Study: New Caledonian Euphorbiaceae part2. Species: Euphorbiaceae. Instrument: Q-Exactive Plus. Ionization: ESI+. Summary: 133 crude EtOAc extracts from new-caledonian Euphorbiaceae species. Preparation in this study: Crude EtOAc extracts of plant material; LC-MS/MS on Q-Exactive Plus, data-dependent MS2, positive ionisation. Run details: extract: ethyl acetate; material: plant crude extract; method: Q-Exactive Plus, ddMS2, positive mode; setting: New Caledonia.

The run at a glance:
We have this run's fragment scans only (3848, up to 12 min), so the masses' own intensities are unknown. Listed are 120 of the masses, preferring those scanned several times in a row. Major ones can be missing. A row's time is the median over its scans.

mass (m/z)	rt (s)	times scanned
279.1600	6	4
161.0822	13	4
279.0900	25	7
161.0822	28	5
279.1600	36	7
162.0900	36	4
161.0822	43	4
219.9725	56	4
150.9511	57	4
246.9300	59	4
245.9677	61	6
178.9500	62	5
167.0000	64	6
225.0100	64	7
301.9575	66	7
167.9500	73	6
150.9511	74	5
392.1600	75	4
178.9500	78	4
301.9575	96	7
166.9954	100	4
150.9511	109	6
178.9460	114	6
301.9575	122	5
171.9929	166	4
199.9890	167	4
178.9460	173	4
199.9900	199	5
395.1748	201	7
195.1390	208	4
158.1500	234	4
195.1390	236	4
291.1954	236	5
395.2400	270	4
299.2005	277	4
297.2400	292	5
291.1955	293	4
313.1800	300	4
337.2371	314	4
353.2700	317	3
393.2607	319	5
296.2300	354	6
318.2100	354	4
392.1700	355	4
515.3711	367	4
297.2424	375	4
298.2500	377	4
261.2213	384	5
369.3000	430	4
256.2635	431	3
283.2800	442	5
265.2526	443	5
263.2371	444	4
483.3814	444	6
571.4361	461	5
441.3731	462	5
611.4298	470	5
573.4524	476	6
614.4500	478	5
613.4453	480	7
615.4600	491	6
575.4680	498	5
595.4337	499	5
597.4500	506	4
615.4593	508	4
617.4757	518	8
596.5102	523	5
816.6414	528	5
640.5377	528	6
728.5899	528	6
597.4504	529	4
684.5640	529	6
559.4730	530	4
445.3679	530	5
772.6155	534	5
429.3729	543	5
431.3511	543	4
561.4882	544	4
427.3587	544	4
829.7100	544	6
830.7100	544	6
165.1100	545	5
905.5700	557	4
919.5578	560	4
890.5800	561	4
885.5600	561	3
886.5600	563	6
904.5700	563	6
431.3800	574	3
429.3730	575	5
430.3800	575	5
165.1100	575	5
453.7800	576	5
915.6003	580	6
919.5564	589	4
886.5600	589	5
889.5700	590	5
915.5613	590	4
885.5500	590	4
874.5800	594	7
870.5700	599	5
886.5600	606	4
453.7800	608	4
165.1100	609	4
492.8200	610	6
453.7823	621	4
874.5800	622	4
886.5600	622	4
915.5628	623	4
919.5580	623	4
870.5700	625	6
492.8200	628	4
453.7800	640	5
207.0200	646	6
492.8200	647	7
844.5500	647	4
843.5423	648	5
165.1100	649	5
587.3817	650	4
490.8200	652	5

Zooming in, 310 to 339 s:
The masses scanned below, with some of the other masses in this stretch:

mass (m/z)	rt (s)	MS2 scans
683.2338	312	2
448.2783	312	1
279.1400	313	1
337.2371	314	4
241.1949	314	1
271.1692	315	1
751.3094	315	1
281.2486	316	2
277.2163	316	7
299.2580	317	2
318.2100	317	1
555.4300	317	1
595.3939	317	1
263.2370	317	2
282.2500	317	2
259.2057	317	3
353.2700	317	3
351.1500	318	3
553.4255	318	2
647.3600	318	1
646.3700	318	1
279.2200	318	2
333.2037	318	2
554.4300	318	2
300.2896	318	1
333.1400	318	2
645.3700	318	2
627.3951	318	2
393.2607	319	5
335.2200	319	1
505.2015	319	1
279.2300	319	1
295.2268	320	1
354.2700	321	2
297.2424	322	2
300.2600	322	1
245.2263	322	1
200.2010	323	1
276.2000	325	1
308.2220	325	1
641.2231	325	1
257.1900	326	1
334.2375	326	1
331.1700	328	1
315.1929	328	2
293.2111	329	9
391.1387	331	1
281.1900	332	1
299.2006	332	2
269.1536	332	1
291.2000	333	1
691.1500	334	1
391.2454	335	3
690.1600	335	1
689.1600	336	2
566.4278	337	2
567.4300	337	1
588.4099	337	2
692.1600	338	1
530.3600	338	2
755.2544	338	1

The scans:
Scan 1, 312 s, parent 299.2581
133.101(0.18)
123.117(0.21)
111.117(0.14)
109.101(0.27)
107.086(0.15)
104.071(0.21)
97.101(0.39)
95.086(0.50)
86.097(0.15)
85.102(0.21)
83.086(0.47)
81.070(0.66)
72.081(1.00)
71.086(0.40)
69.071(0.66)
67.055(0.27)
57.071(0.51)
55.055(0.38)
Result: By mass alone: 123.117 C9H15+, 111.117 C8H15+, 109.101 C8H13+, 97.101 C7H13+, 95.086 C7H11+, 86.097 C5H12N+, 85.102 C6H13+, 83.086 C6H11+, 81.070 C6H9+, 72.081 C4H10N+, 71.086 C5H11+, 69.071 C5H9+, 67.055 C5H7+.

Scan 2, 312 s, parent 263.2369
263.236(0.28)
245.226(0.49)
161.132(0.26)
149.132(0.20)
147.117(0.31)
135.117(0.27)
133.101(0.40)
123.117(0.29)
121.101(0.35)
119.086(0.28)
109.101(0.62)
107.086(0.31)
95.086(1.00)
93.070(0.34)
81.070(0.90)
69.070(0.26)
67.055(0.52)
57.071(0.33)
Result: Lipid FA 18:2 (C18H32O2, [M+H-H2O]+), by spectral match. Compound class: fatty acid.
Annotated peaks:
- 263.236 precursor
- 245.226 C18H29+ loss of H2O
- 161.132 C12H17+
- 149.132 C11H17+
- 147.117 C11H15+
- 135.117 C10H15+
- 133.101 C10H13+
- 123.117 C9H15+
- 121.101 C9H13+
- 119.086 C9H11+
- 109.101 C8H13+
- 107.086 C8H11+
- 95.086 C7H11+
- 93.070 C7H9+
- 81.070 C6H9+

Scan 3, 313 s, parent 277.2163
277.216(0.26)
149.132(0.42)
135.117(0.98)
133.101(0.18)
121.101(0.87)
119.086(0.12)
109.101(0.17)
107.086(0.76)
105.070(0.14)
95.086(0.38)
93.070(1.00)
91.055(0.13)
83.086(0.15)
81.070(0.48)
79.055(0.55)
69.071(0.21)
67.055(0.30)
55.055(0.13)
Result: FA 18:3;O, C18H30O3, [M+H-H2O]+ (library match).
Annotated peaks:
- 277.216 precursor
- 149.132 C11H17+
- 135.117 C10H15+
- 133.101 C10H13+
- 121.101 C9H13+
- 119.086 C9H11+
- 109.101 C8H13+
- 107.086 C8H11+
- 105.070 C8H9+
- 95.086 C7H11+
- 93.070 C7H9+
- 91.055 C7H7+
- 83.086 C6H11+
- 81.070 C6H9+
- 79.055 C6H7+
- 69.071 C5H9+
- 67.055 C5H7+
- 55.055 C4H7+

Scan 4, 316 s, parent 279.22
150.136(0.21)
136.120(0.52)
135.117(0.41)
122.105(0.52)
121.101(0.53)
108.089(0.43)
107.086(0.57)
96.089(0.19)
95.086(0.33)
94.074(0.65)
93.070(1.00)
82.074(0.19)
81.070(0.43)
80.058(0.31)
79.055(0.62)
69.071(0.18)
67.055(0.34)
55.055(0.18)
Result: By mass alone: 79.055 C6H7+, 69.071 C5H9+, 67.055 C5H7+.

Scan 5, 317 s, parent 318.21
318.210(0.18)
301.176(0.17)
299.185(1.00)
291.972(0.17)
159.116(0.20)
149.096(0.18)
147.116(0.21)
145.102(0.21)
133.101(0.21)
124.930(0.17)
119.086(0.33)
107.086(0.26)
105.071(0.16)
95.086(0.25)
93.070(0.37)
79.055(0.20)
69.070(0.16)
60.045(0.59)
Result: By mass alone: 107.086 C8H11+, 105.071 C8H9+, 95.086 C7H11+, 93.070 C7H9+, 79.055 C6H7+, 69.070 C5H9+.

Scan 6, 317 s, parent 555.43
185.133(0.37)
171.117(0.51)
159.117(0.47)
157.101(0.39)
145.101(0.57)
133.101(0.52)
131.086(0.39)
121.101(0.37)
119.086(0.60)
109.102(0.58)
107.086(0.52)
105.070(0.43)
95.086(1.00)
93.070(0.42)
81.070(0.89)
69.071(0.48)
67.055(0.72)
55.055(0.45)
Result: By mass alone: 171.117 C13H15+, 159.117 C12H15+, 157.101 C12H13+, 145.101 C11H13+, 133.101 C10H13+, 131.086 C10H11+, 121.101 C9H13+, 119.086 C9H11+, 109.102 C8H13+, 107.086 C8H11+, 105.070 C8H9+, 95.086 C7H11+, 93.070 C7H9+, 81.070 C6H9+, 69.071 C5H9+, 67.055 C5H7+.

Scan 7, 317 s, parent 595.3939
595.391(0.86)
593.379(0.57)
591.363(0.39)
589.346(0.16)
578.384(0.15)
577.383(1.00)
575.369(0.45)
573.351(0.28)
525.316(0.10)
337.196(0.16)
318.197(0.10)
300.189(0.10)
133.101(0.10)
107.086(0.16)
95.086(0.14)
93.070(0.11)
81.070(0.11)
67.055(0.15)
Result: By mass alone: 133.101 C10H13+, 107.086 C8H11+, 95.086 C7H11+, 93.070 C7H9+, 81.070 C6H9+, 67.055 C5H7+.

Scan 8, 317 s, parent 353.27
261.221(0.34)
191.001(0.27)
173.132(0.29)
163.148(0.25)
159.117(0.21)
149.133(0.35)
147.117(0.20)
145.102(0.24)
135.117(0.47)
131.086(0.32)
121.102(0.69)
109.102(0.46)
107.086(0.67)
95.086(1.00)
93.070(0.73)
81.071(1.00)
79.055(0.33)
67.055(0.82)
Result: C21H36O4, seen as [M+H]+: MG 18:3. Class: monoacylglycerol.
Annotated peaks:
- 261.221 C18H29O+ loss of C3H8O3
- 173.132 C13H17+
- 163.148 C12H19+
- 159.117 C12H15+
- 149.133 C11H17+
- 147.117 C11H15+
- 145.102 C11H13+
- 135.117 C10H15+
- 131.086 C10H11+
- 121.102 C9H13+
- 109.102 C8H13+
- 107.086 C8H11+
- 95.086 C7H11+
- 93.070 C7H9+
- 81.071 C6H9+
- 79.055 C6H7+
- 67.055 C5H7+

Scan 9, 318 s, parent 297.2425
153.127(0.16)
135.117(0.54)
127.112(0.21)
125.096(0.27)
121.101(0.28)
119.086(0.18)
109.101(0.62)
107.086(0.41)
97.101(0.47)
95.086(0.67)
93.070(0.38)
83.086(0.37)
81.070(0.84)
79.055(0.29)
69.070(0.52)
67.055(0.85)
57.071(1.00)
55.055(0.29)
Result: FA 18:2;O, C18H32O3, [M+H]+ (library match). Only the carbons, unsaturation and extra oxygens of the chain are known.
Annotated peaks:
- 153.127 C10H17O+
- 135.117 C10H15+
- 125.096 C8H13O+
- 121.101 C9H13+
- 119.086 C9H11+
- 109.101 C8H13+
- 107.086 C8H11+
- 97.101 C7H13+
- 95.086 C7H11+
- 93.070 C7H9+
- 83.086 C6H11+
- 81.070 C6H9+
- 79.055 C6H7+
- 69.070 C5H9+
- 67.055 C5H7+
- 57.071 C4H9+
- 55.055 C4H7+

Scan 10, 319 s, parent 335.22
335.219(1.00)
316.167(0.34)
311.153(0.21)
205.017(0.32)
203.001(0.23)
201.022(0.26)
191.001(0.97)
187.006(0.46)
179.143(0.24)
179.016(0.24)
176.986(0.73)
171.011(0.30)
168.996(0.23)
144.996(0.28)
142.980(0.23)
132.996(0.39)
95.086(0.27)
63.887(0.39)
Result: By mass alone: 95.086 C7H11+.

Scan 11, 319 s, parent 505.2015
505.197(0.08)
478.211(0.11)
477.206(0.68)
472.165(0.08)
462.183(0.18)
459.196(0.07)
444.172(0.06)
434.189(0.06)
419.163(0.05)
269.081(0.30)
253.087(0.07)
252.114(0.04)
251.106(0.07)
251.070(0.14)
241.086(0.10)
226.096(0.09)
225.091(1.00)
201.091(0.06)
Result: No annotation.

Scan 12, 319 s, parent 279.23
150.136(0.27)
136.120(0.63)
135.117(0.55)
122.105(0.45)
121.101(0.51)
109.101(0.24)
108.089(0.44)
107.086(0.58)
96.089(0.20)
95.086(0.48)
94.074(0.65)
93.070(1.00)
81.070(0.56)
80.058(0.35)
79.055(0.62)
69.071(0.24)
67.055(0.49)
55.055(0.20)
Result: By mass alone: 135.117 C10H15+, 79.055 C6H7+, 69.071 C5H9+, 67.055 C5H7+.

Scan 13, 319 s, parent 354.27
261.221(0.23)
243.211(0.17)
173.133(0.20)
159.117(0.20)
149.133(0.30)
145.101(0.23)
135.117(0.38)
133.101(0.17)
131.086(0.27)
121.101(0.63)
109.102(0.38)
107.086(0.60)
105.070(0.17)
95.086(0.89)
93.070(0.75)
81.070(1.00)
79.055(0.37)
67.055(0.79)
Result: By mass alone: 149.133 C11H17+, 135.117 C10H15+, 133.101 C10H13+, 131.086 C10H11+, 121.101 C9H13+, 109.102 C8H13+, 107.086 C8H11+, 105.070 C8H9+, 95.086 C7H11+, 93.070 C7H9+, 81.070 C6H9+, 79.055 C6H7+, 67.055 C5H7+.

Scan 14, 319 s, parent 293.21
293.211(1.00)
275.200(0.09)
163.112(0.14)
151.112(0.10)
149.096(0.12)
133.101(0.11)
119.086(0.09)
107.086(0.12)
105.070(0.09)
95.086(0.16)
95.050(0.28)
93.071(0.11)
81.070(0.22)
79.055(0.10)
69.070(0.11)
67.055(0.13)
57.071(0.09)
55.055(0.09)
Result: Lipid FA 18:3;O2 (C18H30O4, [M+H-H2O]+), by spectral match. Belongs to fatty acid.
Annotated peaks:
- 293.211 precursor
- 275.200 C18H27O2+ loss of H2O
- 163.112 C11H15O+
- 149.096 C10H13O+
- 133.101 C10H13+
- 119.086 C9H11+
- 107.086 C8H11+
- 105.070 C8H9+
- 95.086 C7H11+
- 95.050 C6H7O+
- 93.071 C7H9+
- 81.070 C6H9+
- 79.055 C6H7+
- 69.070 C5H9+
- 67.055 C5H7+
- 55.055 C4H7+

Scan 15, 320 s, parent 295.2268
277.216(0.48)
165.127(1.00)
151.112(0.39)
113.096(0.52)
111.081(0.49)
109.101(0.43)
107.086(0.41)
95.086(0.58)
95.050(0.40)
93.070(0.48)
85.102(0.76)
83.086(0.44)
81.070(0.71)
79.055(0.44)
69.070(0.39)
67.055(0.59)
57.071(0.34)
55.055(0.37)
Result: C18H30O3, seen as [M+H]+: FA 18:3;O. (fatty acid).
Annotated peaks:
- 277.216 C18H29O2+ loss of H2O
- 165.127 C11H17O+
- 151.112 C10H15O+
- 113.096 C7H13O+
- 109.101 C8H13+
- 107.086 C8H11+
- 95.086 C7H11+
- 95.050 C6H7O+
- 93.070 C7H9+
- 85.102 C6H13+
- 83.086 C6H11+
- 81.070 C6H9+
- 79.055 C6H7+
- 69.070 C5H9+
- 67.055 C5H7+
- 57.071 C4H9+
- 55.055 C4H7+

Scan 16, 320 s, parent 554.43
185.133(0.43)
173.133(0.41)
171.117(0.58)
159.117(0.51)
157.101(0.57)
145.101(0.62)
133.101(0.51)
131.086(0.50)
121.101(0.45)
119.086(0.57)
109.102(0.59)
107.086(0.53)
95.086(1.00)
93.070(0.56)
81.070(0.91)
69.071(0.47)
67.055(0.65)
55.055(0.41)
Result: By mass alone: 173.133 C13H17+, 171.117 C13H15+, 159.117 C12H15+, 157.101 C12H13+, 145.101 C11H13+, 133.101 C10H13+, 131.086 C10H11+, 121.101 C9H13+, 119.086 C9H11+, 109.102 C8H13+, 107.086 C8H11+, 95.086 C7H11+, 93.070 C7H9+, 81.070 C6H9+, 69.071 C5H9+, 67.055 C5H7+.

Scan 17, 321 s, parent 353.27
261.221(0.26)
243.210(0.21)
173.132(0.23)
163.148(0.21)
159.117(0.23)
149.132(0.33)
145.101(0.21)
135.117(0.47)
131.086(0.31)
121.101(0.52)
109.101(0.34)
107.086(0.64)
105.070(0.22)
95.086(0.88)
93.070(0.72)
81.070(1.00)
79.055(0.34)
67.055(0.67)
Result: Lipid MG 18:3 (C21H36O4, [M+H]+), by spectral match.
Annotated peaks:
- 243.210 C18H27+
- 173.132 C13H17+
- 163.148 C12H19+
- 159.117 C12H15+
- 149.132 C11H17+
- 145.101 C11H13+
- 135.117 C10H15+
- 131.086 C10H11+
- 121.101 C9H13+
- 109.101 C8H13+
- 107.086 C8H11+
- 105.070 C8H9+
- 95.086 C7H11+
- 93.070 C7H9+
- 81.070 C6H9+
- 79.055 C6H7+
- 67.055 C5H7+

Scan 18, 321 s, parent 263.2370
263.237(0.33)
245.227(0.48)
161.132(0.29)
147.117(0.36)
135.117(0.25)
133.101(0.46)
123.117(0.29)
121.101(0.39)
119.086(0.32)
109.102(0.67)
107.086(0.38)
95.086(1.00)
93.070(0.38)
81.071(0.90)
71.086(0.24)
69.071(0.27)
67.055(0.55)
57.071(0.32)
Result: C18H32O2, seen as [M+H-H2O]+: FA 18:2. (fatty acid).
Annotated peaks:
- 263.237 precursor
- 161.132 C12H17+
- 147.117 C11H15+
- 135.117 C10H15+
- 133.101 C10H13+
- 123.117 C9H15+
- 121.101 C9H13+
- 119.086 C9H11+
- 109.102 C8H13+
- 107.086 C8H11+
- 95.086 C7H11+
- 93.070 C7H9+
- 81.071 C6H9+
- 71.086 C5H11+
- 69.071 C5H9+
- 67.055 C5H7+
- 57.071 C4H9+

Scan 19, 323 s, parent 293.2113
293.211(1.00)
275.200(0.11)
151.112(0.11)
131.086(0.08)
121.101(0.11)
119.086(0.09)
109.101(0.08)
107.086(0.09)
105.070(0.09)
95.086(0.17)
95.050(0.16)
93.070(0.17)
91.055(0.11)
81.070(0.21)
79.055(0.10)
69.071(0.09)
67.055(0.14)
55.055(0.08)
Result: Lipid FA 18:3;O2 (C18H30O4, [M+H-H2O]+), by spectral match.
Annotated peaks:
- 293.211 precursor
- 275.200 C18H27O2+ loss of H2O
- 151.112 C10H15O+
- 131.086 C10H11+
- 121.101 C9H13+
- 119.086 C9H11+
- 109.101 C8H13+
- 107.086 C8H11+
- 105.070 C8H9+
- 95.086 C7H11+
- 95.050 C6H7O+
- 93.070 C7H9+
- 91.055 C7H7+
- 81.070 C6H9+
- 79.055 C6H7+
- 69.071 C5H9+
- 67.055 C5H7+
- 55.055 C4H7+

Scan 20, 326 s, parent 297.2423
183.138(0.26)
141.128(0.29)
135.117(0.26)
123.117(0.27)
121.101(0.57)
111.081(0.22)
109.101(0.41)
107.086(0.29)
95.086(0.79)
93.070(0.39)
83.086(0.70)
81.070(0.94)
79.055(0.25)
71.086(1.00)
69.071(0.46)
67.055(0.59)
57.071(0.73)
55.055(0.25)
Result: C18H34O4, seen as [M+H-H2O]+. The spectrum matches 8-hydroxy-8-(3-octyloxiran-2-yl)octanoic acid, CCCCCCCCC1OC1C(O)CCCCCCC(=O)O (MSI level 2). Lipid shorthand: FA 18:1;O2. (Hydroxy acids and derivatives).
Annotated peaks:
- 183.138 C11H19O2+
- 141.128 C9H17O+
- 135.117 C10H15+
- 123.117 C9H15+
- 121.101 C9H13+
- 111.081 C7H11O+
- 109.101 C8H13+
- 107.086 C8H11+
- 95.086 C7H11+
- 93.070 C7H9+
- 83.086 C6H11+
- 81.070 C6H9+
- 79.055 C6H7+
- 71.086 C5H11+
- 69.071 C5H9+
- 67.055 C5H7+
- 57.071 C4H9+
- 55.055 C4H7+

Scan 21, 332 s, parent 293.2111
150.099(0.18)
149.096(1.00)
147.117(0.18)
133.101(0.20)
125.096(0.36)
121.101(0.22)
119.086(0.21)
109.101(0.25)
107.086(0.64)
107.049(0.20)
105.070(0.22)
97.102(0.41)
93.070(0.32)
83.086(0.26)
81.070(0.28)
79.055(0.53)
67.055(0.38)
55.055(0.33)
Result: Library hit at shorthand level: FA 18:4;O | C18H28O3 | [M+H]+. Only the carbons, unsaturation and extra oxygens of the chain are known.
Annotated peaks:
- 149.096 C10H13O+
- 147.117 C11H15+
- 133.101 C10H13+
- 125.096 C8H13O+
- 121.101 C9H13+
- 119.086 C9H11+
- 109.101 C8H13+
- 107.086 C8H11+
- 107.049 C7H7O+
- 105.070 C8H9+
- 97.102 C7H13+
- 93.070 C7H9+
- 83.086 C6H11+
- 81.070 C6H9+
- 79.055 C6H7+
- 67.055 C5H7+
- 55.055 C4H7+

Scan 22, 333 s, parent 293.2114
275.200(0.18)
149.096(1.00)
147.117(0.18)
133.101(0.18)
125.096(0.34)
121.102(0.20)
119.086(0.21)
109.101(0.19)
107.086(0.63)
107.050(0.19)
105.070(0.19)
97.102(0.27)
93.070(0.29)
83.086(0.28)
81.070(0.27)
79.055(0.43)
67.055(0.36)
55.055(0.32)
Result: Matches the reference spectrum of FA 18:3;O2: C18H30O4, ion [M+H-H2O]+. Class: fatty acid.
Annotated peaks:
- 149.096 C10H13O+
- 147.117 C11H15+
- 133.101 C10H13+
- 125.096 C8H13O+
- 121.102 C9H13+
- 119.086 C9H11+
- 109.101 C8H13+
- 107.086 C8H11+
- 107.050 C7H7O+
- 105.070 C8H9+
- 97.102 C7H13+
- 93.070 C7H9+
- 83.086 C6H11+
- 81.070 C6H9+
- 79.055 C6H7+
- 67.055 C5H7+
- 55.055 C4H7+

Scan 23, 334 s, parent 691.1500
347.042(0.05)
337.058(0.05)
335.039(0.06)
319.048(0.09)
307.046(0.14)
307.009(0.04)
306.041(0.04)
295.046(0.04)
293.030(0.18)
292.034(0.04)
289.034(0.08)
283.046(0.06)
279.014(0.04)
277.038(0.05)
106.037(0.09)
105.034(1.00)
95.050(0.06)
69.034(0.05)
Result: By mass alone: 95.050 C6H7O+, 69.034 C4H5O+.

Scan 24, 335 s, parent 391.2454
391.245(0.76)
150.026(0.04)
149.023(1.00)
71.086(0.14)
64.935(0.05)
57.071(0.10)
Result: By mass alone: 149.023 C8H5O3+, 71.086 C5H11+. Commonly read as 149.023 (phthalate), though other structures fit.

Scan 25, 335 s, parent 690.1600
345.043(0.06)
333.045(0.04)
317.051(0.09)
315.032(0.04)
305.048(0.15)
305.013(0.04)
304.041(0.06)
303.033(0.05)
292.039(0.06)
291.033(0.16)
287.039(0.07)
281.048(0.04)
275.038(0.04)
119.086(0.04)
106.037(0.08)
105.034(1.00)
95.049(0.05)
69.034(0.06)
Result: By mass alone: 95.049 C6H7O+, 69.034 C4H5O+.

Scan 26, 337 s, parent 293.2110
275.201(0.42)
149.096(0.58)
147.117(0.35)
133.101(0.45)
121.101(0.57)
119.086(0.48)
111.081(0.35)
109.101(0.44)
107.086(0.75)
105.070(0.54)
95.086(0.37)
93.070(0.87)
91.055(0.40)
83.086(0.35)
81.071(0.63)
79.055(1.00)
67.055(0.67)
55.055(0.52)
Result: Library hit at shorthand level: FA 18:3;O2 | C18H30O4 | [M+H-H2O]+. (fatty acid).
Annotated peaks:
- 275.201 C18H27O2+ loss of H2O
- 149.096 C10H13O+
- 147.117 C11H15+
- 133.101 C10H13+
- 121.101 C9H13+
- 119.086 C9H11+
- 109.101 C8H13+
- 107.086 C8H11+
- 105.070 C8H9+
- 95.086 C7H11+
- 93.070 C7H9+
- 91.055 C7H7+
- 83.086 C6H11+
- 81.071 C6H9+
- 79.055 C6H7+
- 67.055 C5H7+
- 55.055 C4H7+

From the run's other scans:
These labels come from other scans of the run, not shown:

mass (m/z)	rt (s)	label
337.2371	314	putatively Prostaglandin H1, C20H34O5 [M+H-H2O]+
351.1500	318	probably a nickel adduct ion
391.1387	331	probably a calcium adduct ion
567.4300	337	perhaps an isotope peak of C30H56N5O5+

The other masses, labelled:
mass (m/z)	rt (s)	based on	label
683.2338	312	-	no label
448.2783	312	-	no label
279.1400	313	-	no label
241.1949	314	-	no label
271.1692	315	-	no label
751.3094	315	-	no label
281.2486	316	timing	probably [M+H]+ of the molecule that gives 263.2370 (putatively FA 18:2)
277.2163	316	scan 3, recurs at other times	putatively FA 18:3;O, C18H30O3 [M+H-H2O]+ (perhaps background, or a peak's tail)
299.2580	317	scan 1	no label
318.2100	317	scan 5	no label
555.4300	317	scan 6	no label
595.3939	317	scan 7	no label
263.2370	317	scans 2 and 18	putatively FA 18:2, C18H32O2 [M+H-H2O]+
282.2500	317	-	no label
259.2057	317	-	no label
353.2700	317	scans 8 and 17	putatively MG 18:3, C21H36O4 [M+H]+
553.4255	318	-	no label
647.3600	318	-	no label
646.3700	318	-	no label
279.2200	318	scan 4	no label
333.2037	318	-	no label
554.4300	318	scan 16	no label
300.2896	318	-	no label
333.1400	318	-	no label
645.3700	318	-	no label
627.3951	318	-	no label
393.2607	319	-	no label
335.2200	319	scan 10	no label
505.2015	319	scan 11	no label
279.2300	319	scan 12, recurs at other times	no label (perhaps background, or a peak's tail)
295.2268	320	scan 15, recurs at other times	putatively FA 18:3;O, C18H30O3 [M+H]+ (perhaps background, or a peak's tail)
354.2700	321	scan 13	no label
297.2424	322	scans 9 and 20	putatively FA 18:2;O, C18H32O3 [M+H]+
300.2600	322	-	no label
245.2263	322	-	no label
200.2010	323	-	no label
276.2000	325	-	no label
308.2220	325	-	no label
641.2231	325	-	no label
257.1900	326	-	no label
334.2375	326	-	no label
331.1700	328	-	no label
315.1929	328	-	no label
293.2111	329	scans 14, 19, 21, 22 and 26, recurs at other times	putatively FA 18:3;O2, C18H30O4 [M+H-H2O]+ (perhaps background, or a peak's tail)
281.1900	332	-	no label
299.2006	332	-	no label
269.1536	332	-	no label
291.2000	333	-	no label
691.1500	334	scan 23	no label
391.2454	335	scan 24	no label
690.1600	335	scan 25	no label
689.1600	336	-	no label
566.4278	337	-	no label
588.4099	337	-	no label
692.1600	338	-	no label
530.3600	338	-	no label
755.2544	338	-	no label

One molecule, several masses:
- At 317 s, 2 masses probably come from one molecule, putatively FA 18:2 (C18H32O2): 263.2370 [M+H-H2O]+ and 281.2486 [M+H]+.